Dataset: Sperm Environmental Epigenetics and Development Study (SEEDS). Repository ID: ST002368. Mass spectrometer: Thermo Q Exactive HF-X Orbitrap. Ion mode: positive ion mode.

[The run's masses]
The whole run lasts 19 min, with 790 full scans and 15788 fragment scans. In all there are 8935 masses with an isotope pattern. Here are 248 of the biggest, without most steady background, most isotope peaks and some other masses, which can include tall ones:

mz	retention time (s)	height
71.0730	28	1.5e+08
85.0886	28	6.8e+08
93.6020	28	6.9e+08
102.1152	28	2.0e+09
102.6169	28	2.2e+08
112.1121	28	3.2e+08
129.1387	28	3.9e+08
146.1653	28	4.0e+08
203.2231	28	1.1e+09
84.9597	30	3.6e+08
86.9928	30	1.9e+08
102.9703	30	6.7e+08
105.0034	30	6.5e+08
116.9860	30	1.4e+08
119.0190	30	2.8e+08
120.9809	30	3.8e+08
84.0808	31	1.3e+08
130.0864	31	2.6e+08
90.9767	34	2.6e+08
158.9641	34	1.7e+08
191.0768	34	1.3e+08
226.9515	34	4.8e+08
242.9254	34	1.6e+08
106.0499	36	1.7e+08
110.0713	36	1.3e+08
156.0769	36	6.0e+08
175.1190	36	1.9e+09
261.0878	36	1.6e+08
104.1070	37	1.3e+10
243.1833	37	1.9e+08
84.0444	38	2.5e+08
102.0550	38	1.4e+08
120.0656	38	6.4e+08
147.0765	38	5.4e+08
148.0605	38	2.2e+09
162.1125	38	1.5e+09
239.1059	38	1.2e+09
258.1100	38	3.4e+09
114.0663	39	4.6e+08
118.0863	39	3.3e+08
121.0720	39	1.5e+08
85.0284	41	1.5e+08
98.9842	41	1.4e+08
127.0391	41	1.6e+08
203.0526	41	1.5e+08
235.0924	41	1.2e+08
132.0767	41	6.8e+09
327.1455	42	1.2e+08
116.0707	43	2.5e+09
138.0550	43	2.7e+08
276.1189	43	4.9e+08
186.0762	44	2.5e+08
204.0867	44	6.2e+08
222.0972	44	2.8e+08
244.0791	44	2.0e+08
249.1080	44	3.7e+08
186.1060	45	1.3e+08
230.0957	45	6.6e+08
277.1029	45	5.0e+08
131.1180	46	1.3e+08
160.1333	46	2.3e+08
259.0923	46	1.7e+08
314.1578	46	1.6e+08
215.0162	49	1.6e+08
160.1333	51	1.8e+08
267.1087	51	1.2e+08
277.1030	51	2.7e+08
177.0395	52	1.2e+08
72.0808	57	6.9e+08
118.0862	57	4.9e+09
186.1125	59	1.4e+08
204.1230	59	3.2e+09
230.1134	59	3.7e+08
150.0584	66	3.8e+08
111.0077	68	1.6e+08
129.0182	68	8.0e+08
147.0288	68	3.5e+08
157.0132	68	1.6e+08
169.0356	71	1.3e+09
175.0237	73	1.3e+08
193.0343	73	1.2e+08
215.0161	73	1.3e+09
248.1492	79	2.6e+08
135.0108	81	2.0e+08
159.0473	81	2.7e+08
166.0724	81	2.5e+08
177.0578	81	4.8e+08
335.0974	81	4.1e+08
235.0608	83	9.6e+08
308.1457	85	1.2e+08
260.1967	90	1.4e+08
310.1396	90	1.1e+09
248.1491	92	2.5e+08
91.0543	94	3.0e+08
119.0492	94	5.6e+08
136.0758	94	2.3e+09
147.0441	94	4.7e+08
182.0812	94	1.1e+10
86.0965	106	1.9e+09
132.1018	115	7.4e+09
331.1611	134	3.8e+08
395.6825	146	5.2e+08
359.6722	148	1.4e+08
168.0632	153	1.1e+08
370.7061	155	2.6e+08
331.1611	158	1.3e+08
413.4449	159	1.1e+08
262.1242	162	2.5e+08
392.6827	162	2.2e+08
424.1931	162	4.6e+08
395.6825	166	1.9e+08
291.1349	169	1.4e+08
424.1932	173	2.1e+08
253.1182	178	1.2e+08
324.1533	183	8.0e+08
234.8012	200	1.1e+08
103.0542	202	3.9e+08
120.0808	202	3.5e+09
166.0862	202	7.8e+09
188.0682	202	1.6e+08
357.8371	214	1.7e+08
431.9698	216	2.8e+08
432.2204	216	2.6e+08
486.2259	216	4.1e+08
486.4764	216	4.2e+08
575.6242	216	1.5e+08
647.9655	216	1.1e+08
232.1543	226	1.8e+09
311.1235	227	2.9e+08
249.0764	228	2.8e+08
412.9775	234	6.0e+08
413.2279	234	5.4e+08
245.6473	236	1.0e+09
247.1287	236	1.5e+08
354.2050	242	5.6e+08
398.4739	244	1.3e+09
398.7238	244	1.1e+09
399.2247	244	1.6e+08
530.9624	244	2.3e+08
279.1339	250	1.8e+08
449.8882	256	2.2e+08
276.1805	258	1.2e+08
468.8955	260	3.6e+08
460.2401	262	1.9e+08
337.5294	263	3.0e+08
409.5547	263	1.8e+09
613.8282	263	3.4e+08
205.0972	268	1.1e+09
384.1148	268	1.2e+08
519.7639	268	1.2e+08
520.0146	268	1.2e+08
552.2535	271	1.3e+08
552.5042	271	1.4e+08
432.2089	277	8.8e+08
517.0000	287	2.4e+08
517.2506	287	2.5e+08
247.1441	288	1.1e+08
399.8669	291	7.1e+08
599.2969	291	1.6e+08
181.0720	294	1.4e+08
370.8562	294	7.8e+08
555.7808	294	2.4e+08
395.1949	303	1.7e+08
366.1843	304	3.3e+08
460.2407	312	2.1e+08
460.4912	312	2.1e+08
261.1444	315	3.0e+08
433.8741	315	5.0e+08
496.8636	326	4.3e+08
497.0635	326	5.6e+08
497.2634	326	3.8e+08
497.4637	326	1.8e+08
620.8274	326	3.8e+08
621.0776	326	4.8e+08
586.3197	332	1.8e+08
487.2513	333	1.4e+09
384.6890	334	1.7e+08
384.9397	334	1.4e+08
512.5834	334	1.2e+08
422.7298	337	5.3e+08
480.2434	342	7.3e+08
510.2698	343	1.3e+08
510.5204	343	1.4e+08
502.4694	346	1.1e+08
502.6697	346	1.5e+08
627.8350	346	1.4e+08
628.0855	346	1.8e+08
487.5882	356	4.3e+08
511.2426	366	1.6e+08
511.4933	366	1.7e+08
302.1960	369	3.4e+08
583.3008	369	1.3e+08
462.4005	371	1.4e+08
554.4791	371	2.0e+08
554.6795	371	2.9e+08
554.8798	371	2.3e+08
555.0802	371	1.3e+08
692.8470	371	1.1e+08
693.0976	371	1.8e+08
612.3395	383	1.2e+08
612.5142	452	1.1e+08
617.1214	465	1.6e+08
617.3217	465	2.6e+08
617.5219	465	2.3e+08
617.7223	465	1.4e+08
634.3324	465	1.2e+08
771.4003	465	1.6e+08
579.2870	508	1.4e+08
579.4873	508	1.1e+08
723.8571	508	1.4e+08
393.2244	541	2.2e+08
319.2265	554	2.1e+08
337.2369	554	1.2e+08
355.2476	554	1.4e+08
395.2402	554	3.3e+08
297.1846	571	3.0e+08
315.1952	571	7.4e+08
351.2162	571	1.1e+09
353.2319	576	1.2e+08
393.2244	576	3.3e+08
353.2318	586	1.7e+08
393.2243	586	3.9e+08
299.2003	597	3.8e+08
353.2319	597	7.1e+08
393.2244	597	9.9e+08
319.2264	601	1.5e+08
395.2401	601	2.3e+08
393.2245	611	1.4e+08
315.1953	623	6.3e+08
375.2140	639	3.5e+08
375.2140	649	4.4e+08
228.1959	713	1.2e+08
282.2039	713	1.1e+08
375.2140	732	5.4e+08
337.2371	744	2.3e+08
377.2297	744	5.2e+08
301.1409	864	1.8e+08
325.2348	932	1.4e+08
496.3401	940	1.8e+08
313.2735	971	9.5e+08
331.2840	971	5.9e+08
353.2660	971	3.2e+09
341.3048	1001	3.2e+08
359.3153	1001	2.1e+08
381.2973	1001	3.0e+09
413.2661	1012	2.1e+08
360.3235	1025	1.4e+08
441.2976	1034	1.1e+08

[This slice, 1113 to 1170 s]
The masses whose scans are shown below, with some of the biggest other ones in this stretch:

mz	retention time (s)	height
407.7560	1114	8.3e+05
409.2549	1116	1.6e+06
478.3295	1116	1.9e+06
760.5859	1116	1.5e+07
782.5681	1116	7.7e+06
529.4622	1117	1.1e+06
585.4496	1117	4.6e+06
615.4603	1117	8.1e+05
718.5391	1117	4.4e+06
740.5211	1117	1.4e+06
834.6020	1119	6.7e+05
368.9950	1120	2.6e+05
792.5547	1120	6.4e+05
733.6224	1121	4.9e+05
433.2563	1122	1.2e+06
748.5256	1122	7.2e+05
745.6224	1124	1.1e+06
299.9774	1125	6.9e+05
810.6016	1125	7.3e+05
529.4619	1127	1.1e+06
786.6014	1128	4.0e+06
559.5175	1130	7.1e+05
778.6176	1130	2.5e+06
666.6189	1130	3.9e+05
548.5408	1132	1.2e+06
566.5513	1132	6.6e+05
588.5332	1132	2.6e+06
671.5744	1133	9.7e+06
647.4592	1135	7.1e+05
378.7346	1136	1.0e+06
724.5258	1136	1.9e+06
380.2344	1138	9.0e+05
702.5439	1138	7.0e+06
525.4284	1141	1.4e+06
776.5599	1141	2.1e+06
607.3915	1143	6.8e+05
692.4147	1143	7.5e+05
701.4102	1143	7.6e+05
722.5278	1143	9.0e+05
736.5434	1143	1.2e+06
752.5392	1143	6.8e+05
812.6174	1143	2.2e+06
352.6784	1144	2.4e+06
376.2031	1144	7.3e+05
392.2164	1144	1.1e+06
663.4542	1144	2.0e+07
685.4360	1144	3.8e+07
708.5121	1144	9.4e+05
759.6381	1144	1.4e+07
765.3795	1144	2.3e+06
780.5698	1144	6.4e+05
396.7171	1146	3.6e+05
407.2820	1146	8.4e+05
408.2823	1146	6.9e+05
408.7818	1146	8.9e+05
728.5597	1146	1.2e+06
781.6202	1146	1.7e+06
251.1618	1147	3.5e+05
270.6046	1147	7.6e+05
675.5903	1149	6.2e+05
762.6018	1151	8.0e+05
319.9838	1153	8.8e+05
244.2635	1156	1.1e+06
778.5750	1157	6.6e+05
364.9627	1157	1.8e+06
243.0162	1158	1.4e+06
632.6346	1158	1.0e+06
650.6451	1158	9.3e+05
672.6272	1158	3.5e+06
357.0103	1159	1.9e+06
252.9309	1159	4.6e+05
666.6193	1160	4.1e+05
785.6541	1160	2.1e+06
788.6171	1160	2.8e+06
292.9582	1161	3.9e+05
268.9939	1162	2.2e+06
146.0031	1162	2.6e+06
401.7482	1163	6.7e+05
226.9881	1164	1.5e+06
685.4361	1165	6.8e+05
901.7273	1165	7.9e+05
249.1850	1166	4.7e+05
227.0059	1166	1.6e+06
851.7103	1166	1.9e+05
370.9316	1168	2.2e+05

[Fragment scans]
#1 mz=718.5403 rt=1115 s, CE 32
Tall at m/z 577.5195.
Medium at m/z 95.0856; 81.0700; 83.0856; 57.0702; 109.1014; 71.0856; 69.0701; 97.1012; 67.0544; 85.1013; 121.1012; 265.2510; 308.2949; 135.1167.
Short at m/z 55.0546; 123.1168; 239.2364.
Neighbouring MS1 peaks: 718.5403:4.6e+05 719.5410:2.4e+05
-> Lipid: PE 34:1 (C39H76NO8P, [M+H]+).
Fragment ions:
  55.0546 = C4H7+
  57.0702 = C4H9+
  67.0544 = C5H7+
  69.0701 = C5H9+
  71.0856 = C5H11+
  81.0700 = C6H9+
  83.0856 = C6H11+
  85.1013 = C6H13+
  95.0856 = C7H11+
  97.1012 = C7H13+
  109.1014 = C8H13+
  121.1012 = C9H13+
  123.1168 = C9H15+
  135.1167 = C10H15+
  239.2364 = C16H31O+
  308.2949 = C20H38NO+
  577.5195 = C37H69O4+ (loss of C2H8NO4P)

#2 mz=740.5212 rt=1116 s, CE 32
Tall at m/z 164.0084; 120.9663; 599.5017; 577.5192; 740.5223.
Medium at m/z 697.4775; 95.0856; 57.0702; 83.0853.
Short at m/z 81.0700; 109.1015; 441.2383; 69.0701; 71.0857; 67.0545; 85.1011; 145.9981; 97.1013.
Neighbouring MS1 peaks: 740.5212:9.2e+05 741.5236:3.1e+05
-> Comes out with scan 1, and together they fit one molecule, C39H76NO8P, as [M+H]+ there and [M+Na]+ here. So this ion is probably C39H76NNaO8P+.
Fragment ions:
  57.0702 = C4H9+
  69.0701 = C5H9+
  71.0857 = C5H11+
  81.0700 = C6H9+
  83.0853 = C6H11+
  95.0856 = C7H11+
  109.1015 = C8H13+
  164.0084 = C2H8NNaO4P+
  441.2383 = C21H39NaO6P+
  599.5017 = C37H68NaO4+ (loss of C2H8NO4P)
  697.4775 = C37H71NaO8P+ (loss of C2H5N)
  740.5223 = precursor

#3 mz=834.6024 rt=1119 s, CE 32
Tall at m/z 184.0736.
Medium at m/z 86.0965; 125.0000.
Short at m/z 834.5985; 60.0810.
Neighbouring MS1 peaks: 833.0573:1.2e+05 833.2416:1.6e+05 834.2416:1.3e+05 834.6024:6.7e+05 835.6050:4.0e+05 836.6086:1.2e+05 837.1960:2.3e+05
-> [M+H]+ of PC 40:6, C48H84NO8P. (p = 0.98).
Fragment ions:
  86.0965 = C5H12N+
  125.0000 = C2H6O4P+
  184.0736 = C5H15NO4P+
  834.5985 = precursor

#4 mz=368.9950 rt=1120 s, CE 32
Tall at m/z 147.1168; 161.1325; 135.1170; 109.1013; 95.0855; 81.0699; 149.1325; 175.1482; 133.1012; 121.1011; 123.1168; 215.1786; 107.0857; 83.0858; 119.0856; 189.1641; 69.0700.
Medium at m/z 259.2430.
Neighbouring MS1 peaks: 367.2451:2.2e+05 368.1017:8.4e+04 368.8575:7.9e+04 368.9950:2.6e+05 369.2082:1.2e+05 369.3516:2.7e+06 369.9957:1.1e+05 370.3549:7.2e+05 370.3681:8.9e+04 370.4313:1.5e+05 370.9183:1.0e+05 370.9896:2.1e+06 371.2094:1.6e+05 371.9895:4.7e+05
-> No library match. No formula scored well. By mass alone: 161.1325 C12H17+, 149.1325 C11H17+, 147.1168 C11H15+, 135.1170 C10H15+, 133.1012 C10H13+, 123.1168 C9H15+, 121.1011 C9H13+, 119.0856 C9H11+, 109.1013 C8H13+, 107.0857 C8H11+, 95.0855 C7H11+, 83.0858 C6H11+, 81.0699 C6H9+, 69.0700 C5H9+. The spectrum may be mixed.

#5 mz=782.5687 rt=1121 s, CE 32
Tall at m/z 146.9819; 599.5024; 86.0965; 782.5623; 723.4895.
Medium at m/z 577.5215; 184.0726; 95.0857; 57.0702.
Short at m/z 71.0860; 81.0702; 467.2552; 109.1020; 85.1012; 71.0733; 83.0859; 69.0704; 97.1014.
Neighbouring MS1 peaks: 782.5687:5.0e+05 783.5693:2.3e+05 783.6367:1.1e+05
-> [M+Na]+ of PC 34:1, C42H82NO8P. (p = 0.93).
Fragment ions:
  57.0702 = C4H9+
  71.0860 = C5H11+
  86.0965 = C5H12N+
  95.0857 = C7H11+
  146.9819 = C2H5NaO4P+
  782.5623 = precursor

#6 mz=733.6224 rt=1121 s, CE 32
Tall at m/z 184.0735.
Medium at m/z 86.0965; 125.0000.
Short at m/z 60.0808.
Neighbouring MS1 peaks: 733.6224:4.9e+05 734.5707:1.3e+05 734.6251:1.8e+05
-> Likely formula C41H85N2O6P ([M+H]+, ion C41H86N2O6P+). (p = 0.91). Likely class: Sphingolipids.
Fragment ions:
  86.0965 = C5H12N+
  125.0000 = C2H6O4P+
  184.0735 = C5H15NO4P+

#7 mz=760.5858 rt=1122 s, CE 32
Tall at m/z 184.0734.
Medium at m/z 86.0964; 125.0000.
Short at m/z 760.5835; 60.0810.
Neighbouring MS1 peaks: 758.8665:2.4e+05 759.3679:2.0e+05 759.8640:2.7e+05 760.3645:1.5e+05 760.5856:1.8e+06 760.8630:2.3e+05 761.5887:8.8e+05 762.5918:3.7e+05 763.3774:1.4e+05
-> Elutes with scan 5, and the two masses fit one molecule, C42H82NO8P, as [M+Na]+ there and [M+H]+ here. That would make the ion C42H83NO8P+.
Fragment ions:
  86.0964 = C5H12N+
  125.0000 = C2H6O4P+
  184.0734 = C5H15NO4P+
  760.5835 = precursor

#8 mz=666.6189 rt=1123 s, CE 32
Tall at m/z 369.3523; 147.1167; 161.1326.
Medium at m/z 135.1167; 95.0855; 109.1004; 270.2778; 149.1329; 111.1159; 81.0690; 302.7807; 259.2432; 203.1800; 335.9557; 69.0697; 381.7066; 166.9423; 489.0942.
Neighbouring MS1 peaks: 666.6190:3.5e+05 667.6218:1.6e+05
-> Lipid: CE 18:2 (C45H76O2, [M+NH4]+).
Fragment ions:
  69.0697 = C5H9+
  81.0690 = C6H9+
  95.0855 = C7H11+
  109.1004 = C8H13+
  111.1159 = C8H15+
  135.1167 = C10H15+
  147.1167 = C11H15+
  149.1329 = C11H17+
  161.1326 = C12H17+
  203.1800 = C15H23+
  259.2432 = C19H31+
  369.3523 = C27H45+

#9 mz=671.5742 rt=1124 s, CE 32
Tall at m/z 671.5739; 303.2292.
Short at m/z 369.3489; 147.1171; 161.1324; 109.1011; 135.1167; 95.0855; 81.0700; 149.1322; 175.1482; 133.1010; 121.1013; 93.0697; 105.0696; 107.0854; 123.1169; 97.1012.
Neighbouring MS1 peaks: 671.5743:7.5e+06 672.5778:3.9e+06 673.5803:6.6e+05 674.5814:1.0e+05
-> Level 3: C45H76O2 | [M+Na]+ | CE 18:2 or isomer. Belongs to cholesteryl ester.
Fragment ions:
  81.0700 = C6H9+
  121.1013 = C9H13+
  161.1324 = C12H17+
  303.2292 = C18H32NaO2+
  671.5739 = precursor

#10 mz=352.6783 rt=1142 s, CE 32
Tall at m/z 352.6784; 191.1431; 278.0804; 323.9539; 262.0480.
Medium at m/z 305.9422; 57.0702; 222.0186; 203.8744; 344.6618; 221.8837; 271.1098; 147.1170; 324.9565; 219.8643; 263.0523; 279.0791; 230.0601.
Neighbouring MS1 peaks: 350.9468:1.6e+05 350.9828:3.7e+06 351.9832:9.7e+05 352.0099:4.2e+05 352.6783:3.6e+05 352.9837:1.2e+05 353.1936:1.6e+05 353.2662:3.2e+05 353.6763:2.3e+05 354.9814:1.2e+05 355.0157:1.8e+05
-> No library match. No formula scored well. By mass alone: 147.1170 C11H15+, 57.0702 C4H9+. The spectrum may be mixed.

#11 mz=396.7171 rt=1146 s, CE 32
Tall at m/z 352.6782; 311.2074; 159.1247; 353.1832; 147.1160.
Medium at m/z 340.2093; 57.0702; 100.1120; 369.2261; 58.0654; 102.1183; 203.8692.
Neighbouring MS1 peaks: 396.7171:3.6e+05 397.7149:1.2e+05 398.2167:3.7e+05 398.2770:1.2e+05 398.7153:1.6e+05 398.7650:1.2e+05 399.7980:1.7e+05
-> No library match. No formula scored well. By mass alone: 100.1120 C6H14N+, 58.0654 C3H8N+, 57.0702 C4H9+.

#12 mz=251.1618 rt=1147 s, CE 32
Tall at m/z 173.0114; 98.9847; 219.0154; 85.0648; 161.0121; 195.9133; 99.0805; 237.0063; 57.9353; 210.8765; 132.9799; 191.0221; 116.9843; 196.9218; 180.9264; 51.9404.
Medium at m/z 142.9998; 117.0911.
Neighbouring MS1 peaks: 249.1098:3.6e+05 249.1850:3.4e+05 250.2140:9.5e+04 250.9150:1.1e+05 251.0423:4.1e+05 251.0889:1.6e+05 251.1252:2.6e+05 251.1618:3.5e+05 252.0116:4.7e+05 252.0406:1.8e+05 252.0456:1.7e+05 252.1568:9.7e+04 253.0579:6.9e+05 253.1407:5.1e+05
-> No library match. No formula scored well. By mass alone: 117.0911 C6H13O2+, 99.0805 C6H11O+, 85.0648 C5H9O+. The spectrum may be mixed.

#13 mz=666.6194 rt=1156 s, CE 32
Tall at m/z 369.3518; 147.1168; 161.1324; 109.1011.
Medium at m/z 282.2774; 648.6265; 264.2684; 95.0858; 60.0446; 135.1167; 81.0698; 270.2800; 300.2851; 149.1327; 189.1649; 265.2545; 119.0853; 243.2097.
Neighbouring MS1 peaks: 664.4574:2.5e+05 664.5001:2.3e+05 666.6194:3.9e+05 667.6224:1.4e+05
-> Best ion formula, uncertain: C45H80NO2+. (p = 0.83). Likely class: Steroids and steroid derivatives.
Fragment ions:
  81.0698 = C6H9+
  95.0858 = C7H11+
  109.1011 = C8H13+
  119.0853 = C9H11+
  135.1167 = C10H15+
  147.1168 = C11H15+
  149.1327 = C11H17+
  161.1324 = C12H17+
  264.2684 = C18H34N+
  270.2800 = C17H36NO+
  369.3518 = C27H45+

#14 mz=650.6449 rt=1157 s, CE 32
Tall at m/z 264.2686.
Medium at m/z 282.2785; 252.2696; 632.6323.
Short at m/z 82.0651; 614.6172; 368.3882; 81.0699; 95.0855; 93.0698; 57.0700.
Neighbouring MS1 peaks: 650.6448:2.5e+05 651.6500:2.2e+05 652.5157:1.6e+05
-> Lipid: Cer 18:1;O2/24:0 (C42H83NO3, [M+H]+).
Fragment ions:
  252.2696 = C17H34N+
  264.2686 = C18H34N+
  282.2785 = C18H36NO+
  632.6323 = C42H82NO2+ (loss of H2O)

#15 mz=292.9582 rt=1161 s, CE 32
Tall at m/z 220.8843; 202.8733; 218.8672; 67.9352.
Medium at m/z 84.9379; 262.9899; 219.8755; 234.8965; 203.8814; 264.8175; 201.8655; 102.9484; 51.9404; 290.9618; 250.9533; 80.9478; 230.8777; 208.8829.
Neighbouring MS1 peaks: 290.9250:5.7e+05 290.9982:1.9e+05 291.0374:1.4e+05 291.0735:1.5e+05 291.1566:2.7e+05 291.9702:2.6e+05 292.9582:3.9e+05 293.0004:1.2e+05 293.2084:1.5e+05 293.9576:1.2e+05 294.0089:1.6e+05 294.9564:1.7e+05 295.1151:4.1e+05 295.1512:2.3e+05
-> Likely inorganic or metal-containing ion. (p = 0.80)

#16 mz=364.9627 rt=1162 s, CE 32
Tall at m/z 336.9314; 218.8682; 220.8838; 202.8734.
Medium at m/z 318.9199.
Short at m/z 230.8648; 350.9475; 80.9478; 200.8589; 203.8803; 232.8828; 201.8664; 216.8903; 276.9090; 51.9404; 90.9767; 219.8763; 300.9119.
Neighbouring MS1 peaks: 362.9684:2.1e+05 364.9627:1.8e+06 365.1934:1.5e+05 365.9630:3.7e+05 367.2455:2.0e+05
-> Likely inorganic or metal-containing ion. (p = 0.80)

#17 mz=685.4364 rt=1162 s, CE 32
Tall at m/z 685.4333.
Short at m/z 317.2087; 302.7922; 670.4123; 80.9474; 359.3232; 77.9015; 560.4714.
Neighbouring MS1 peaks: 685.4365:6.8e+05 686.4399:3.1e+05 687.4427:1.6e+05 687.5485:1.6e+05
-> Ion formula C42H63NaO4P+; adduct and structure open. This ion alone may not settle the call.

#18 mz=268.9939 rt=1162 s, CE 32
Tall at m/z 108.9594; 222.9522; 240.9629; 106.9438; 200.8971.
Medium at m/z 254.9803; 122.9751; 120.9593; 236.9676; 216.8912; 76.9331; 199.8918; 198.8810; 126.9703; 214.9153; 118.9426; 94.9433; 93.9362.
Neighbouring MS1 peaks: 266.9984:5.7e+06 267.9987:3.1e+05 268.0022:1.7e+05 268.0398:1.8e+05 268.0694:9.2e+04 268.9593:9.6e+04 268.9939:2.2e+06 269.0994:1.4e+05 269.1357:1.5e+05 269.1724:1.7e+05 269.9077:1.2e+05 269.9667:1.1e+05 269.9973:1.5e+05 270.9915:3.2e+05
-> Likely inorganic or metal-containing ion. (p = 0.80)

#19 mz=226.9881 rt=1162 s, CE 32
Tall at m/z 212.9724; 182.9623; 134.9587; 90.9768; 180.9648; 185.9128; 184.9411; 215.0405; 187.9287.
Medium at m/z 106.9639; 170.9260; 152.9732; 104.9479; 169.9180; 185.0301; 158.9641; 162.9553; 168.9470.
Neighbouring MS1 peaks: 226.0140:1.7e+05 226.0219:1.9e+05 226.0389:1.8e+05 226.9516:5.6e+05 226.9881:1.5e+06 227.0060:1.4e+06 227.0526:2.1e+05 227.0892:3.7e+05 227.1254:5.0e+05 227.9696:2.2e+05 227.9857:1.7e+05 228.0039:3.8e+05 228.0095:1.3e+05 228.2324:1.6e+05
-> Likely inorganic or metal-containing ion. (p = 0.80) The spectrum may be mixed.

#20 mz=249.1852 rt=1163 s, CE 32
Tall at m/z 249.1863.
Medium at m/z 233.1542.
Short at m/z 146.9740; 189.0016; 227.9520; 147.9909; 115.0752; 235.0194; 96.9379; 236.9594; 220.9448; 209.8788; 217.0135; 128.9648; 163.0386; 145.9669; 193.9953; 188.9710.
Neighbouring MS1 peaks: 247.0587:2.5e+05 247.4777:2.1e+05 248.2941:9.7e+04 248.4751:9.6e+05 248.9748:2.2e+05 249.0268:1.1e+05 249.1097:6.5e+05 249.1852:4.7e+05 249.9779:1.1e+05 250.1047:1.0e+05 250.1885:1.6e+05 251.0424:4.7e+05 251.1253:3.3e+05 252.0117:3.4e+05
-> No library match. No formula scored well. By mass alone: 115.0752 C6H11O2+. The spectrum may be mixed.

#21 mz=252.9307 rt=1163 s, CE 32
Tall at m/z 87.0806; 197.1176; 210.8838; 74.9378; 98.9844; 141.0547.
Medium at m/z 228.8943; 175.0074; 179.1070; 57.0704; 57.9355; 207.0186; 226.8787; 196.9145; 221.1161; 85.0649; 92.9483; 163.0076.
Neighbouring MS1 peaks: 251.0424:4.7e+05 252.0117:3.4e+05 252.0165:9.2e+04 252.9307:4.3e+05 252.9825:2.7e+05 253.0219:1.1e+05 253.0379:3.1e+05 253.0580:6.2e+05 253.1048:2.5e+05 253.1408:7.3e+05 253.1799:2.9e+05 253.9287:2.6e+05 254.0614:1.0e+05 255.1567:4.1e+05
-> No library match. No formula scored well. Mass differences fit C3H6 to 210.8838. The spectrum may be mixed.

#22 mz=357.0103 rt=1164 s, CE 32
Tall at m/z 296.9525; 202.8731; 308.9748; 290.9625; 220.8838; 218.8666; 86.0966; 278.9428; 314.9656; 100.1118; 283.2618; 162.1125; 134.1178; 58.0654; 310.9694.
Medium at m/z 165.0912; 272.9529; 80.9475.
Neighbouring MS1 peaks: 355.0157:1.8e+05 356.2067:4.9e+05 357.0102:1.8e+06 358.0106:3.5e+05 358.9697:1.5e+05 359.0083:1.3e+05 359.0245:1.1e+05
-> Likely inorganic or metal-containing ion. (p = 0.80)

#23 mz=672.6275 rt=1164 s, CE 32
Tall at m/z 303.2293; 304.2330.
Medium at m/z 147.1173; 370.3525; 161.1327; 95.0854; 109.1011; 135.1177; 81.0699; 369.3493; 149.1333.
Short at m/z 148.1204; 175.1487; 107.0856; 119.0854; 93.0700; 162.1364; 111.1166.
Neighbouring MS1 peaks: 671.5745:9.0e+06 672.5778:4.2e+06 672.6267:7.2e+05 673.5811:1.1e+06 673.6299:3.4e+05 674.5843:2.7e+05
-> Comes out with scan 14, and the two masses fit one molecule, C42H83NO3, as [M+H]+ there and [M+Na]+ here. A weak lead: Cer 42:1;O2, C42H83NO3, [M+Na]+. This ion alone may not settle the call. (p = 0.58) The spectrum may be mixed.
Fragment ions:
  81.0699 = C6H9+
  95.0854 = C7H11+
  107.0856 = C8H11+
  109.1011 = C8H13+
  135.1177 = C10H15+
  147.1173 = C11H15+
  149.1333 = C11H17+
  161.1327 = C12H17+
  175.1487 = C13H19+
  303.2293 = C18H32NaO2+

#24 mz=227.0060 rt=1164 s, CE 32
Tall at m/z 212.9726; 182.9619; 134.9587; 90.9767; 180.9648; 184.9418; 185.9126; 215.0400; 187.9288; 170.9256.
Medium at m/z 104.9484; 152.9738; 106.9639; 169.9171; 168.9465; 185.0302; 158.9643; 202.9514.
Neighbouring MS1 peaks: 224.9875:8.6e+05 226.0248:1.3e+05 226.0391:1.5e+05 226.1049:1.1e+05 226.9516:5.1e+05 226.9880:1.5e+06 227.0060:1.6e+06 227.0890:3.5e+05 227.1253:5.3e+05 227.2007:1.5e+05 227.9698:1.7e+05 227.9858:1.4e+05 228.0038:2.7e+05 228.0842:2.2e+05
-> Likely inorganic or metal-containing ion. (p = 0.80) The spectrum may be mixed.

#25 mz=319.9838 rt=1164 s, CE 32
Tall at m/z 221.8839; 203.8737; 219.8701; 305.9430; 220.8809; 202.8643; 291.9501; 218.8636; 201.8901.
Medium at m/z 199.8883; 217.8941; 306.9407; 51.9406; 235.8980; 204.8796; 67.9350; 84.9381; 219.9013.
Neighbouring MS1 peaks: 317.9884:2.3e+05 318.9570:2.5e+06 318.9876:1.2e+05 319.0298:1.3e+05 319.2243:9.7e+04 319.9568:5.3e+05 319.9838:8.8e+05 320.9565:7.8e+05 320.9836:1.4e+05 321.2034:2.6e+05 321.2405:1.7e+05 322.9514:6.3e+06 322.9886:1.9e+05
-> Likely inorganic or metal-containing ion. (p = 0.80)

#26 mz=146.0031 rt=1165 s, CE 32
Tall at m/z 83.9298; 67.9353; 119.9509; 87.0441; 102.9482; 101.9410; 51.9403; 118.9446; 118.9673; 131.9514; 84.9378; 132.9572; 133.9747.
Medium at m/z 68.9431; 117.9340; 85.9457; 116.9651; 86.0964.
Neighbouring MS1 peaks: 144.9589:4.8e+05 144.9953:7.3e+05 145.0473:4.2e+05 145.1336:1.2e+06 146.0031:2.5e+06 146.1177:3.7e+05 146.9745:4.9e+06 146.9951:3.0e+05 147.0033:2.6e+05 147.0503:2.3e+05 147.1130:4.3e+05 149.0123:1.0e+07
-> Likely inorganic or metal-containing ion. (p = 0.80)

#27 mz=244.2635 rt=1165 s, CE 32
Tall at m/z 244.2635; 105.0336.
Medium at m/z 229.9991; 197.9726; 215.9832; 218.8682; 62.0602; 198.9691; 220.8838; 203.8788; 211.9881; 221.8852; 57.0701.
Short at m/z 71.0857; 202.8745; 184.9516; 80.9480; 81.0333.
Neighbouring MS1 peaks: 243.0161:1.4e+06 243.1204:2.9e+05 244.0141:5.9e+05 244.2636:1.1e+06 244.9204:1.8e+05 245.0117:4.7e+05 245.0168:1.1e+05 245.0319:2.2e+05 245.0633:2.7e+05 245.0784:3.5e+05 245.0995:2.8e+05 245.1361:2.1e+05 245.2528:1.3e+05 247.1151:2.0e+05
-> Likely formula C15H33NO ([M+H]+, ion C15H34NO+). The spectrum may be mixed.

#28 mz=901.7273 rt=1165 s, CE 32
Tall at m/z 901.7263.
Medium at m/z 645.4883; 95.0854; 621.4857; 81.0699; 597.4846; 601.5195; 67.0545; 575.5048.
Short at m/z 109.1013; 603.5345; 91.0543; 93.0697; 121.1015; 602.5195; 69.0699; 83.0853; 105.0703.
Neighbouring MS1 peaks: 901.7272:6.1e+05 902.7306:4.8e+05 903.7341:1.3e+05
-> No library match. No formula scored well. By mass alone: 121.1015 C9H13+, 109.1013 C8H13+, 105.0703 C8H9+, 95.0854 C7H11+, 93.0697 C7H9+, 91.0543 C7H7+, 83.0853 C6H11+, 81.0699 C6H9+, 69.0699 C5H9+, 67.0545 C5H7+.

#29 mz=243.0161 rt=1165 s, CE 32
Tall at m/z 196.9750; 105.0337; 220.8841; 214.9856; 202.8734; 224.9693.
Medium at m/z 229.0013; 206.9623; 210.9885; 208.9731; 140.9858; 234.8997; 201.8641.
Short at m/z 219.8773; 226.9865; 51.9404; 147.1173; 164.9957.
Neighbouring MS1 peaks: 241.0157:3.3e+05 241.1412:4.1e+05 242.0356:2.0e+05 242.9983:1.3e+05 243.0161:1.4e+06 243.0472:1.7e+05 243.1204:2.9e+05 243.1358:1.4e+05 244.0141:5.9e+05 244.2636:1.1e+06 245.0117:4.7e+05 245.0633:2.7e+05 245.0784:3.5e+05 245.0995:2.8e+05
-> Likely inorganic or metal-containing ion. (p = 0.80)

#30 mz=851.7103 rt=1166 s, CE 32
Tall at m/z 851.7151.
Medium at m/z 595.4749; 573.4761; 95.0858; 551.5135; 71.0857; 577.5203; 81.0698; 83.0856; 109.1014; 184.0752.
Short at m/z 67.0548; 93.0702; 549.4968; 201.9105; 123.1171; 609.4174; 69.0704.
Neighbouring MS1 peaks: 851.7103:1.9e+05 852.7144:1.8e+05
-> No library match. No formula scored well. By mass alone: 123.1171 C9H15+, 109.1014 C8H13+, 95.0858 C7H11+, 93.0702 C7H9+, 83.0856 C6H11+, 81.0698 C6H9+, 71.0857 C5H11+, 69.0704 C5H9+, 67.0548 C5H7+.

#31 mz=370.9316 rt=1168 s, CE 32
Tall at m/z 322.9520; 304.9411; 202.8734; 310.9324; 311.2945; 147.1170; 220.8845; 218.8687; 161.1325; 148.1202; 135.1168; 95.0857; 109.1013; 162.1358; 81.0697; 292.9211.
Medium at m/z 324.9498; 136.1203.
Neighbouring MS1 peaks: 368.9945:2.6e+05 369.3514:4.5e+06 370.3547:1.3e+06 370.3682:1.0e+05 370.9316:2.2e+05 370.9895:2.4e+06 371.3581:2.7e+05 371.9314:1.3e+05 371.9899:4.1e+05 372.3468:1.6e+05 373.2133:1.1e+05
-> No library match. No formula scored well. By mass alone: 161.1325 C12H17+, 147.1170 C11H15+, 135.1168 C10H15+, 109.1013 C8H13+, 95.0857 C7H11+, 81.0697 C6H9+. The spectrum may be mixed.

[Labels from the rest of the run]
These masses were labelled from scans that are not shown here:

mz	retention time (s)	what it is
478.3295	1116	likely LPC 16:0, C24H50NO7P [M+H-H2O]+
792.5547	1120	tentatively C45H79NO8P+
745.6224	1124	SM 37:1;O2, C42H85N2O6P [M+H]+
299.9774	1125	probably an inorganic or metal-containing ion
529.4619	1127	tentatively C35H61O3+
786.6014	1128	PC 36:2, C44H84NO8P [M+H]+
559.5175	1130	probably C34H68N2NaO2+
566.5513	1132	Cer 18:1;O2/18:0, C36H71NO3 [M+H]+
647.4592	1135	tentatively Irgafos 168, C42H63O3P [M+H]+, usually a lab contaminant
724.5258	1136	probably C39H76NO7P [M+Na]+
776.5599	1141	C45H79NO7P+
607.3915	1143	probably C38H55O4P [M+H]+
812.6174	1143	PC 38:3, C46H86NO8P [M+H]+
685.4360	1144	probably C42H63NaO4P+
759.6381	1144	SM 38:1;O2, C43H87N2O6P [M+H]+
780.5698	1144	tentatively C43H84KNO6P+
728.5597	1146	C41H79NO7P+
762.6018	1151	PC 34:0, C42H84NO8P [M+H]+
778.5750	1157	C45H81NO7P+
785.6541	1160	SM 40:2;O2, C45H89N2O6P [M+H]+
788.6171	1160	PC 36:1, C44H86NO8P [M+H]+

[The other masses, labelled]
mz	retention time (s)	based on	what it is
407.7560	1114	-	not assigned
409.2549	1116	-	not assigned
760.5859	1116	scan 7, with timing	probably [M+H]+ of the molecule that gives 782.5681 (PC 34:1)
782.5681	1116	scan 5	PC 34:1, C42H82NO8P [M+Na]+
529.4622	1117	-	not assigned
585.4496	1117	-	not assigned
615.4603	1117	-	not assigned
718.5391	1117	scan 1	PE 34:1, C39H76NO8P [M+H]+
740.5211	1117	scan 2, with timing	probably [M+Na]+ of the molecule that gives 718.5391 (PE 34:1)
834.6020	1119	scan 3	PC 40:6, C48H84NO8P [M+H]+
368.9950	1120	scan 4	not assigned
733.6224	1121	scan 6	probably C41H85N2O6P [M+H]+
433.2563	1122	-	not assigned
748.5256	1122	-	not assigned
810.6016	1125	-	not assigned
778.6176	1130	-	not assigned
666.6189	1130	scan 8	CE 18:2, C45H76O2 [M+NH4]+
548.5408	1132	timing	probably [M+H-H2O]+ of the molecule that gives 566.5513 (Cer 18:1;O2/18:0)
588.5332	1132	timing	probably [M+Na]+ of the molecule that gives 566.5513 (Cer 18:1;O2/18:0)
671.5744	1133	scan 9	tentatively CE 18:2 or an isomer, C45H76O2 [M+Na]+
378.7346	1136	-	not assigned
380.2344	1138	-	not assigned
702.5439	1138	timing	probably [M+H]+ of the molecule that gives 724.5258 (C39H76NO7P)
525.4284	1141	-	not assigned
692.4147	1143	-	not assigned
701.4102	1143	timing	probably [M+K]+ of the molecule that gives 685.4360 (C42H63O4P)
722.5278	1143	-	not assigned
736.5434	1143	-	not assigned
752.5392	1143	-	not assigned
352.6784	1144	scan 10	not assigned
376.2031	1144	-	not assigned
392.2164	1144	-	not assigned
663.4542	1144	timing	probably [M+H]+ of the molecule that gives 685.4360 (C42H63O4P)
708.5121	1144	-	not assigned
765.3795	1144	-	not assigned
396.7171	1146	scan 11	not assigned
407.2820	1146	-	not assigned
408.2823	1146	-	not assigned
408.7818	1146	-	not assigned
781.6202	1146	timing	probably [M+Na]+ of the molecule that gives 759.6381 (SM 38:1;O2)
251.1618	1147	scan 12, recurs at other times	not assigned (perhaps background, or a peak's tail)
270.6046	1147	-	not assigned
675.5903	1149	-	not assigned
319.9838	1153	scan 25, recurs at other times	probably an inorganic or metal-containing ion (perhaps background, or a peak's tail)
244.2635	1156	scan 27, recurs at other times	probably C15H33NO [M+H]+ (the spectrum may be mixed) (perhaps background, or a peak's tail)
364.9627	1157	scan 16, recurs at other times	probably an inorganic or metal-containing ion (perhaps background, or a peak's tail)
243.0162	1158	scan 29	probably an inorganic or metal-containing ion
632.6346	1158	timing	probably [M+H-H2O]+ of the molecule that gives 650.6451 (Cer 18:1;O2/24:0)
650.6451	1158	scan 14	Cer 18:1;O2/24:0, C42H83NO3 [M+H]+
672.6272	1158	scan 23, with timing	probably [M+Na]+ of the molecule that gives 650.6451 (Cer 18:1;O2/24:0)
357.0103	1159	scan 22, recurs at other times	probably an inorganic or metal-containing ion (perhaps background, or a peak's tail)
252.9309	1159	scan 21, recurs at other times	not assigned (perhaps background, or a peak's tail)
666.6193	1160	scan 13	tentatively C45H80NO2+
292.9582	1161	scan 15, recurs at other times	probably an inorganic or metal-containing ion (perhaps background, or a peak's tail)
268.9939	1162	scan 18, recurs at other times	probably an inorganic or metal-containing ion (perhaps background, or a peak's tail)
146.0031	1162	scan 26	probably an inorganic or metal-containing ion
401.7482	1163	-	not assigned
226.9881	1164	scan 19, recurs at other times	probably an inorganic or metal-containing ion (perhaps background, or a peak's tail)
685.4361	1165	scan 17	probably C42H63NaO4P+
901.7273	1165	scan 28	not assigned
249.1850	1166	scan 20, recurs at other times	not assigned (perhaps background, or a peak's tail)
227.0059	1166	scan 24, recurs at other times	probably an inorganic or metal-containing ion (perhaps background, or a peak's tail)
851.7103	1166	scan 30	not assigned
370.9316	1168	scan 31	not assigned

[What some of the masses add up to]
- At 1116 s, 2 masses probably come from one molecule, PC 34:1 (C42H82NO8P): 782.5681 [M+Na]+ and 760.5859 [M+H]+.
- At 1117 s, 2 masses probably come from one molecule, PE 34:1 (C39H76NO8P): 718.5391 [M+H]+ and 740.5211 [M+Na]+.
- At 1132 s, 3 masses probably come from one molecule, Cer 18:1;O2/18:0 (C36H71NO3): 566.5513 [M+H]+, 588.5332 [M+Na]+ and 548.5408 [M+H-H2O]+.
- At 1136 s, 2 masses probably come from one molecule, C39H76NO7P: 724.5258 [M+Na]+ and 702.5439 [M+H]+.
- At 1144 s, 2 masses probably come from one molecule, SM 38:1;O2 (C43H87N2O6P): 759.6381 [M+H]+ and 781.6202 [M+Na]+.
- At 1144 s, 3 masses probably come from one molecule, C42H63O4P: 685.4360 [M+Na]+, 663.4542 [M+H]+ and 701.4102 [M+K]+.
- At 1158 s, 3 masses probably come from one molecule, Cer 18:1;O2/24:0 (C42H83NO3): 650.6451 [M+H]+, 672.6272 [M+Na]+ and 632.6346 [M+H-H2O]+.